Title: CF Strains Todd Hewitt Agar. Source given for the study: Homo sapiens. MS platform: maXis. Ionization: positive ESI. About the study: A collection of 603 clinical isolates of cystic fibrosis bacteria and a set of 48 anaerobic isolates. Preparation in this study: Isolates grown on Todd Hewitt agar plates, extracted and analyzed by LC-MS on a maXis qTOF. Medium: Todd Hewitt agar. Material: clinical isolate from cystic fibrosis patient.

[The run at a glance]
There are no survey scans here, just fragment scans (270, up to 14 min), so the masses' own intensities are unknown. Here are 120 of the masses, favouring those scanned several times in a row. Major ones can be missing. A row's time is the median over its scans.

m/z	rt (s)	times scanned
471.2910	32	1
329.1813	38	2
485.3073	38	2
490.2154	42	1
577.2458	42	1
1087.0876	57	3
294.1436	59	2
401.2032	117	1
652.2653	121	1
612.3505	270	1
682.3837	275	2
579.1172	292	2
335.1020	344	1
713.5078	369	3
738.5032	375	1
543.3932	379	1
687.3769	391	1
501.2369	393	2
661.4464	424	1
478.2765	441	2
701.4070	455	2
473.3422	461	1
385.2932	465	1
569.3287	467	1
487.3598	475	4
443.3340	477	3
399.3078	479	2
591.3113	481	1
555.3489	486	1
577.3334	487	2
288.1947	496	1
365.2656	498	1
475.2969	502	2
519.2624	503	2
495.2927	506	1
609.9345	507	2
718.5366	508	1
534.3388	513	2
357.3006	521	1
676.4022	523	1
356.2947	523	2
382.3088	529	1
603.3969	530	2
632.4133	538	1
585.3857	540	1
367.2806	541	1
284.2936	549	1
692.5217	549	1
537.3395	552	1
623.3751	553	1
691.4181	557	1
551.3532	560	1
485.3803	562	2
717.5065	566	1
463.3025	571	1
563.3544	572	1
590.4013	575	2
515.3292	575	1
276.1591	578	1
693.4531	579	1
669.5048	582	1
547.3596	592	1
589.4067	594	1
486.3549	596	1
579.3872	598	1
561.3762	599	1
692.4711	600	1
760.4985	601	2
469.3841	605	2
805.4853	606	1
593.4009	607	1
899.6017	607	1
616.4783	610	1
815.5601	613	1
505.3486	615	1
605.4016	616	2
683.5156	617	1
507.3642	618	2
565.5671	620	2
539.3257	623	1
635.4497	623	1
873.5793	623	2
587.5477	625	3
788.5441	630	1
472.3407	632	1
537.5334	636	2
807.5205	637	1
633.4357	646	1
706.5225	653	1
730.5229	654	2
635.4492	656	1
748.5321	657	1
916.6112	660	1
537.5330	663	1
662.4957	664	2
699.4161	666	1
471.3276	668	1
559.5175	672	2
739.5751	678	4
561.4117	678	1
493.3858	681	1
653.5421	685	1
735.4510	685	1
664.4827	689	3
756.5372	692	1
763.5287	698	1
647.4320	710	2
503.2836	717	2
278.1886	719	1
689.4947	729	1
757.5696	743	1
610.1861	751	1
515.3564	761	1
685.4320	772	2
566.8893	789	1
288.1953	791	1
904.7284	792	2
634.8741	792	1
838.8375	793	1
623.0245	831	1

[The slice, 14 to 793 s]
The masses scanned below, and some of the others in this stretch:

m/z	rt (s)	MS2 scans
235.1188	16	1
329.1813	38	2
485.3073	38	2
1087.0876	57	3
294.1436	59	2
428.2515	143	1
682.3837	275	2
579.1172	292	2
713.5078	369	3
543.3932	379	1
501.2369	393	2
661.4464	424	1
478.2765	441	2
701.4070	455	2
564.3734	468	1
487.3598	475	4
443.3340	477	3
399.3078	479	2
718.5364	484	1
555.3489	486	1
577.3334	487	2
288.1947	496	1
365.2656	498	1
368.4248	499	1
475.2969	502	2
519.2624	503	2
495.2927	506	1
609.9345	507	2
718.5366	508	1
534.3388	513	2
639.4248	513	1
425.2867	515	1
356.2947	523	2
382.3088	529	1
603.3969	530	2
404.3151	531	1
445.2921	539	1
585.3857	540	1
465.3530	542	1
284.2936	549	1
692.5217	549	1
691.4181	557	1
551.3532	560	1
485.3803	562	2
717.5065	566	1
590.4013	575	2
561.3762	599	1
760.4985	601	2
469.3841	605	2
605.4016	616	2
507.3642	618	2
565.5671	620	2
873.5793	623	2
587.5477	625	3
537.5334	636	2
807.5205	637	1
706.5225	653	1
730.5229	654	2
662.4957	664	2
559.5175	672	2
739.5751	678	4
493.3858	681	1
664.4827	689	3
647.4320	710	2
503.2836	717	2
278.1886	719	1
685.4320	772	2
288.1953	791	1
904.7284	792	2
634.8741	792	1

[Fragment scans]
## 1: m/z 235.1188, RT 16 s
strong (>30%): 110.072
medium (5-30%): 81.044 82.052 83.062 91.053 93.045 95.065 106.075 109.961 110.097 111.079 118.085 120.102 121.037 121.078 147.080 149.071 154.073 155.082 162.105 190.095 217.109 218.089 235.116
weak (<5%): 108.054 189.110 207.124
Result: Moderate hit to Cyclo(his-pro), O=C1NC(Cc2cnc[nH]2)C(=O)N2CCCC12; C11H14N4O2 as [M+H]+. The formula is firmer than the structure.
Peak formulas, by exact mass:
- m/z 81.044 C4H5N2+ (C7H10N2O2 lost)
- m/z 93.045 C5H5N2+ (C6H10N2O2 lost)
- m/z 110.072 C5H8N3+ (C6H7NO2 lost)
- m/z 149.071 C8H9N2O+ (C3H6N2O lost)
- m/z 207.124 C10H15N4O+ (CO lost)
- m/z 217.109 C11H13N4O+ (H2O lost)
- m/z 235.116 C11H15N4O2+ precursor

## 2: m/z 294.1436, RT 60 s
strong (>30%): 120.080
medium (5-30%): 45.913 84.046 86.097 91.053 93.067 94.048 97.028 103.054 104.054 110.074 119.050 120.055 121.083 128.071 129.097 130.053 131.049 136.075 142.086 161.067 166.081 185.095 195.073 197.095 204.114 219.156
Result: Likely formula C14H19N3O4 ([M+H]+, ion C14H20N3O4+). Confidence 0.98.
Peak formulas, by exact mass:
- m/z 86.097 C5H12N+
- m/z 91.053 C7H7+
- m/z 97.028 C5H5O2+ (C9H15N3O2 lost)
- m/z 103.054 C8H7+ (C6H13N3O4 lost)
- m/z 119.050 C8H7O+ (C6H13N3O3 lost)
- m/z 120.055 C6H6N3+ (C8H14O4 lost)
- m/z 120.080 C8H10N+ (C6H10N2O4 lost)
- m/z 128.071 C6H10NO2+ (C8H10N2O2 lost)
- m/z 131.049 C9H7O+ (C5H13N3O3 lost)
- m/z 136.075 C8H10NO+ (C6H10N2O3 lost)
- m/z 142.086 C7H12NO2+ (C7H8N2O2 lost)
- m/z 166.081 C4H12N3O4+ (C10H8 lost)
- m/z 185.095 C13H13O+ (CH7N3O3 lost)
Chance of each structure for C14H19N3O4 [M+H]+:
- Phe-Gln, NC(=O)CCC(NC(=O)C(N)Cc1ccccc1)C(=O)O (8%)
- Phenylalanyl-Gamma-glutamate, NC(CCC(=O)NC(=O)C(N)Cc1ccccc1)C(=O)O (4%)
- none of these (88%)

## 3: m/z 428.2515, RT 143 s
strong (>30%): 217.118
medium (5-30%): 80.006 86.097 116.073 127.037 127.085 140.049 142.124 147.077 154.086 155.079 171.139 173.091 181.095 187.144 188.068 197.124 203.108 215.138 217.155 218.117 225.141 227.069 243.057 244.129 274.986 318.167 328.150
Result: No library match. Formula: undetermined. Fragments with one fitting formula: 171.139 C10H19O2+, 86.097 C5H12N+.

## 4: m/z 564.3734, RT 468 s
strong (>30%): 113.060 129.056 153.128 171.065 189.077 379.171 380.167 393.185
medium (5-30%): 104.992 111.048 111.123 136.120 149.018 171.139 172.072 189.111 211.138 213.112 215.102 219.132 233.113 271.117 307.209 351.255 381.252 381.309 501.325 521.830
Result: Best ion formula, uncertain: C28H54NO10+. This ion alone may not settle the call. Confidence 0.65.
Peak formulas, by exact mass:
- m/z 113.060 C6H9O2+
- m/z 153.128 C10H17O+
- m/z 171.065 C8H11O4+
- m/z 171.139 C10H19O2+
- m/z 189.077 C8H13O5+
- m/z 189.111 C9H17O4+
- m/z 213.112 C11H17O4+
- m/z 271.117 C13H19O6+
- m/z 307.209 C15H31O6+

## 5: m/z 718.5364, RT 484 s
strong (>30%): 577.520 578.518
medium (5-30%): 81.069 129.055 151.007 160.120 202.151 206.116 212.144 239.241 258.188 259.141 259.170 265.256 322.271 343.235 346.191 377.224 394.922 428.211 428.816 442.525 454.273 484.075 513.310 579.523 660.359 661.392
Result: PE 34:1, C39H76NO8P, [M+H]+; phosphatidylethanolamine by its class-specific fragments.
Peak formulas, by exact mass:
- m/z 81.069 C6H9+
- m/z 129.055 C6H9O3+
- m/z 206.116 C12H16NO2+
- m/z 212.144 C15H18N+
- m/z 259.170 C17H23O2+
- m/z 322.271 C20H36NO2+
- m/z 577.520 C37H69O4+ (C2H8NO4P lost)

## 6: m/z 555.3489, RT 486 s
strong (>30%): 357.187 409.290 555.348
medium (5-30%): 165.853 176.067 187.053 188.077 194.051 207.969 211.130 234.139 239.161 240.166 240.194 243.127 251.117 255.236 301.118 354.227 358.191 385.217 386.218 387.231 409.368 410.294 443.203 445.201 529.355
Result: Best ion formula, uncertain: C28H52NaO9+. This scan alone may not settle the call. Confidence 0.82.
Peak formulas, by exact mass:
- m/z 211.130 C10H20NaO3+
- m/z 239.161 C12H24NaO3+
- m/z 385.217 C18H34NaO7+ (C10H18O2 lost)
- m/z 387.231 C18H36NaO7+ (C10H16O2 lost)
- m/z 409.290 C22H42NaO5+ (C6H10O4 lost)
- m/z 409.368 C26H49O3+ (C2H3NaO6 lost)
- m/z 555.348 C28H52NaO9+ precursor

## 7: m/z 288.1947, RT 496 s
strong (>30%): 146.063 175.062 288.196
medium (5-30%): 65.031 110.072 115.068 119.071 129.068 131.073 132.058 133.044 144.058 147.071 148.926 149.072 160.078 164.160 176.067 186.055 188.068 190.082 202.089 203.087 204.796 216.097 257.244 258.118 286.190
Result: Composition C18H26NO2+; not identified further. Much of the strong signal is not assigned to this ion.

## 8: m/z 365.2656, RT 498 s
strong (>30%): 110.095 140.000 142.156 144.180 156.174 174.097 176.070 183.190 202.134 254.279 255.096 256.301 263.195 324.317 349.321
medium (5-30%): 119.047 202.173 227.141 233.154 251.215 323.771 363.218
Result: Best ion formula, uncertain: C22H37O4+. Possibly formed in the source. Much of the strong signal is not assigned to this ion.

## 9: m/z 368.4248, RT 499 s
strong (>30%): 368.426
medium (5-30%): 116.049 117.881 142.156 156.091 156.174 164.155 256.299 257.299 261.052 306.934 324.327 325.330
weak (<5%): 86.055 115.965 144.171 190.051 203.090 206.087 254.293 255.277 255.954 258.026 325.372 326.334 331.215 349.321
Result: Likely formula C25H54N ([M]+, ion C25H54N+).

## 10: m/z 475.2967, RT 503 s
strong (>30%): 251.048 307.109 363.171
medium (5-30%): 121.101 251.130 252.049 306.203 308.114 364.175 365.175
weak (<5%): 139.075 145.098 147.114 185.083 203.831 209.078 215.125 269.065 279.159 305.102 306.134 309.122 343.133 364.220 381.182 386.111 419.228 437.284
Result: Best ion formula, uncertain: C28H44O4P+.

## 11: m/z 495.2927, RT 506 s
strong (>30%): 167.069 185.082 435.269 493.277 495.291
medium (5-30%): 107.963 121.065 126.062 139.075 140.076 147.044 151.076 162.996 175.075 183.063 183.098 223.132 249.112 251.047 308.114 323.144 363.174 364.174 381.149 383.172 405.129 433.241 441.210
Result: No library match. Formula: undetermined. Mass differences fit C2H4O2 to 435.269. Fragments with one fitting formula: 121.065 C8H9O+.

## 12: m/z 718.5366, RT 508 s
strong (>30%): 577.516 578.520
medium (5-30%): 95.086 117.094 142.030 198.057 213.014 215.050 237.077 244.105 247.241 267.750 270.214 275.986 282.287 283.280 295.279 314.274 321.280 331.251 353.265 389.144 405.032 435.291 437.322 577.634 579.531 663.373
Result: Fragments are those of a phosphatidylethanolamine. Mass fits PE 34:1, C39H76NO8P, as [M+H]+.
Peak formulas, by exact mass:
- m/z 95.086 C7H11+
- m/z 213.014 C5H10O7P+
- m/z 247.241 C18H31+
- m/z 321.280 C21H37O2+
- m/z 353.265 C21H37O4+
- m/z 437.322 C26H45O5+
- m/z 577.516 C37H69O4+ (C2H8NO4P lost)
- m/z 579.531 C37H71O4+ (C2H6NO4P lost)

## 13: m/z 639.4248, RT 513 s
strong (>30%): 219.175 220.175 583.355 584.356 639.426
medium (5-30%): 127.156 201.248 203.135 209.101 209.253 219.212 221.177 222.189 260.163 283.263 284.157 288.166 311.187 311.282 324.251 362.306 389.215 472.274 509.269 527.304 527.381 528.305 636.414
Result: Best ion formula, uncertain: C39H59O7+. This ion alone may not settle the call. Much of the strong signal is not assigned to this ion.

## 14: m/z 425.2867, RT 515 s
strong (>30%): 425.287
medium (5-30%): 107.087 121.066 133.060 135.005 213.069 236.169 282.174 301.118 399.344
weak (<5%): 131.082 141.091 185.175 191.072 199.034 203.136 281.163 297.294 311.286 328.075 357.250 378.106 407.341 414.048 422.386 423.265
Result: Best ion formula, uncertain: C22H42NaO6+. This scan alone may not settle the call.

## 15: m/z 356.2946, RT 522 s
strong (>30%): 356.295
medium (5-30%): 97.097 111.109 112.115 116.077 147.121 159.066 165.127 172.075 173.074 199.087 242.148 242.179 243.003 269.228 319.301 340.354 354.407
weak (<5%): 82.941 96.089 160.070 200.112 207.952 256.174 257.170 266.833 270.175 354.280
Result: Best ion formula, uncertain: C24H38NO+. This scan alone may not settle the call.

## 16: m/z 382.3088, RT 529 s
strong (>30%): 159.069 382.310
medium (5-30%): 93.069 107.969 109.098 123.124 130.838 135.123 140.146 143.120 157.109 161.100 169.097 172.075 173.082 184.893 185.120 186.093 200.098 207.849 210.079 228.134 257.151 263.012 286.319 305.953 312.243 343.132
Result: Best ion formula, uncertain: C26H40NO+. This scan alone may not settle the call.

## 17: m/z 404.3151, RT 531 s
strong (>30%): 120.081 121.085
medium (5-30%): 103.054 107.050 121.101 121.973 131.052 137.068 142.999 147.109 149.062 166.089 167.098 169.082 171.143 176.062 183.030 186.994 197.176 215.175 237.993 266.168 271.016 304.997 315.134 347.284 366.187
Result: [M+H]+ of C25H41NO3; a weak lead is Phe-C16:0, CCCCCCCCCCCCCCCC(=O)NC(Cc1ccccc1)C(=O)O or something close to it.

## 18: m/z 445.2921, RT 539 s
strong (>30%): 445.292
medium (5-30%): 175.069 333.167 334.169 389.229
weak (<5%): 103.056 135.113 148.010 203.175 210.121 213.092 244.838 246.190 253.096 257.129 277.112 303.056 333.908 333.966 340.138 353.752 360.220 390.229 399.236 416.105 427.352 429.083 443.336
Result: Best ion formula, uncertain: C25H42NaO5+. This ion alone may not settle the call.

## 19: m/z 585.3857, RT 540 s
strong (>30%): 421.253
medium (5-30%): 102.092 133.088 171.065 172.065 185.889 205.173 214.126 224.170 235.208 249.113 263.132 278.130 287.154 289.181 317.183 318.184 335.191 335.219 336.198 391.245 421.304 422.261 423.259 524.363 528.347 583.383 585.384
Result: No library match. Formula: undetermined. Fragments with one fitting formula: 102.092 C5H12NO+.

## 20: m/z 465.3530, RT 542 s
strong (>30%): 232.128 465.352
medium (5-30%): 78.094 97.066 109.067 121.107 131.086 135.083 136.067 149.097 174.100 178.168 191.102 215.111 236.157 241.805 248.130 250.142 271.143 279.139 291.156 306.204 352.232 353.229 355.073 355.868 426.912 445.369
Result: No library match. Formula: undetermined. Fragments with one fitting formula: 149.097 C10H13O+, 131.086 C10H11+, 97.066 C6H9O+.

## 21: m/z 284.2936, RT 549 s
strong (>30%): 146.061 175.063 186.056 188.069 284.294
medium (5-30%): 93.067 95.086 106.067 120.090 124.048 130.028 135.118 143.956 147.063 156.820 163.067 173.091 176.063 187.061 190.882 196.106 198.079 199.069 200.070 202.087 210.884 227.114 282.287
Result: Best ion formula, uncertain: C18H38NO+. This scan alone may not settle the call. Much of the strong signal is not assigned to this ion.

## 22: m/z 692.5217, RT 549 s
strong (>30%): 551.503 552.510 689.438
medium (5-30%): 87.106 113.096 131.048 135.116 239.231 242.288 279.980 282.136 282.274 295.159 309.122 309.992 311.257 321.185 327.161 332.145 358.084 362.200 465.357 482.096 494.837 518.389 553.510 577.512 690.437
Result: Level 3: PE 32:0 | C37H74NO8P | [M+H]+.
Peak formulas, by exact mass:
- m/z 113.096 C7H13O+
- m/z 131.048 C9H7O+
- m/z 135.116 C10H15+
- m/z 309.122 C16H22O4P+
- m/z 311.257 C19H35O3+
- m/z 321.185 C22H25O2+
- m/z 551.503 C35H67O4+ (C2H8NO4P lost)

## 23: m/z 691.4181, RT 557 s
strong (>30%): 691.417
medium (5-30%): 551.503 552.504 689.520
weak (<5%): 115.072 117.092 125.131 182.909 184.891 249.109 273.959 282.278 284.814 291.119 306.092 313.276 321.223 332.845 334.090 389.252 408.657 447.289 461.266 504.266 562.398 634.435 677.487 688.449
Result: Best ion formula, uncertain: C40H60NaO8+. This ion alone may not settle the call.

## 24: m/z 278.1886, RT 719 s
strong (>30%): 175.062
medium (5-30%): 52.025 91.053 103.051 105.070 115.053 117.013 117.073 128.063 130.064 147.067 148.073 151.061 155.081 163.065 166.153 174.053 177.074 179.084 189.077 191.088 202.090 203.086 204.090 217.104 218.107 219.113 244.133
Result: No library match. Formula: undetermined. Mass differences fit C3H9N to 219.113. Fragments with one fitting formula: 105.070 C8H9+.

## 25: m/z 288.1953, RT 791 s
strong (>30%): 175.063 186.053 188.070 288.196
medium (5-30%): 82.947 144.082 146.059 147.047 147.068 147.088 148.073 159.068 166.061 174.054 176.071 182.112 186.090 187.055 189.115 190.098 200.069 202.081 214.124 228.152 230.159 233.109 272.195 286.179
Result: Composition C18H26NO2+; not identified further. Confidence 1.00. Class: Quinolines and derivatives.
Peak formulas, by exact mass:
- m/z 146.059 C9H8NO+ (C9H18O lost)
- m/z 174.054 C10H8NO2+ (C8H18 lost)
- m/z 176.071 C10H10NO2+ (C8H16 lost)
- m/z 186.090 C12H12NO+ (C6H14O lost)
- m/z 188.070 C11H10NO2+ (C7H16 lost)
- m/z 214.124 C14H16NO+ (C4H10O lost)
- m/z 288.196 C18H26NO2+ precursor

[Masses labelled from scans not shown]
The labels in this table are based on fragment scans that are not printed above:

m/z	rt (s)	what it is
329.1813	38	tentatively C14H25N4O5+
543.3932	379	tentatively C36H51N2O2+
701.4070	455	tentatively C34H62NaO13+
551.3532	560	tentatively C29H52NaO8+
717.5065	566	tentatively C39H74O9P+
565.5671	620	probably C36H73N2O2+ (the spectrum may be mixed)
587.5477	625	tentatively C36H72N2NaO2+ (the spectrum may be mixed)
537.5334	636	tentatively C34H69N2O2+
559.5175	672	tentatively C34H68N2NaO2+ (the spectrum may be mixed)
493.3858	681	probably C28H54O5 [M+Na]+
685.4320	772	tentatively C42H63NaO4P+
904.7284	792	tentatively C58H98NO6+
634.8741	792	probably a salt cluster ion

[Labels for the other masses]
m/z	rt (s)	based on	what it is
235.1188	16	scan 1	tentatively Cyclo(his-pro) or an isomer, C11H14N4O2 [M+H]+
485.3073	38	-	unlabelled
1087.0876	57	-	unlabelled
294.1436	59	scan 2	probably C14H19N3O4 [M+H]+
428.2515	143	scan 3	unlabelled
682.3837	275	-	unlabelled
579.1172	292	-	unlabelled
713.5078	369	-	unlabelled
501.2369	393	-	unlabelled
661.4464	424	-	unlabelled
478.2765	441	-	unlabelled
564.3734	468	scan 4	tentatively C28H54NO10+
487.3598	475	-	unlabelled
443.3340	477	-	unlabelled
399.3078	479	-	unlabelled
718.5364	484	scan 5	PE 34:1, C39H76NO8P [M+H]+
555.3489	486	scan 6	tentatively C28H52NaO9+
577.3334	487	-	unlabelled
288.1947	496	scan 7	probably C18H26NO2+ (the spectrum may be mixed)
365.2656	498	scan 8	tentatively C22H37O4+ (the spectrum may be mixed)
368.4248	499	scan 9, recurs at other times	probably C25H54N [M]+ (perhaps background, or a peak's tail)
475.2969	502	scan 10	tentatively C28H44O4P+
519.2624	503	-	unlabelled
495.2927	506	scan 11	unlabelled
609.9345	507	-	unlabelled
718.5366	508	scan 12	PE 34:1, C39H76NO8P [M+H]+
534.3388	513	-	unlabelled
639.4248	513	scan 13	tentatively C39H59O7+ (the spectrum may be mixed)
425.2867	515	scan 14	tentatively C22H42NaO6+
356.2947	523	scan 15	tentatively C24H38NO+
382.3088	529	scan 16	tentatively C26H40NO+
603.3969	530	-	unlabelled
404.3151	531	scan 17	tentatively Phe-C16:0 or an isomer, C25H41NO3 [M+H]+
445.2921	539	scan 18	tentatively C25H42NaO5+
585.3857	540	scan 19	unlabelled
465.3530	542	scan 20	unlabelled
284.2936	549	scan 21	tentatively C18H38NO+ (the spectrum may be mixed)
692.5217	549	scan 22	PE 32:0, C37H74NO8P [M+H]+
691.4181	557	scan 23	tentatively C40H60NaO8+
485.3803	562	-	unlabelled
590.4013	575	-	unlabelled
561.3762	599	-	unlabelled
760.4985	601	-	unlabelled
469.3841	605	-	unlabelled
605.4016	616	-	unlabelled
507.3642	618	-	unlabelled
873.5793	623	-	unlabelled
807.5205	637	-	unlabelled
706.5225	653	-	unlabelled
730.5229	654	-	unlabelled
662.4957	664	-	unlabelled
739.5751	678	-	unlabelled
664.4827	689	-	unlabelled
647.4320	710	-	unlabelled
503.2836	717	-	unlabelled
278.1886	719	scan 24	unlabelled
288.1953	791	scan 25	C18H26NO2+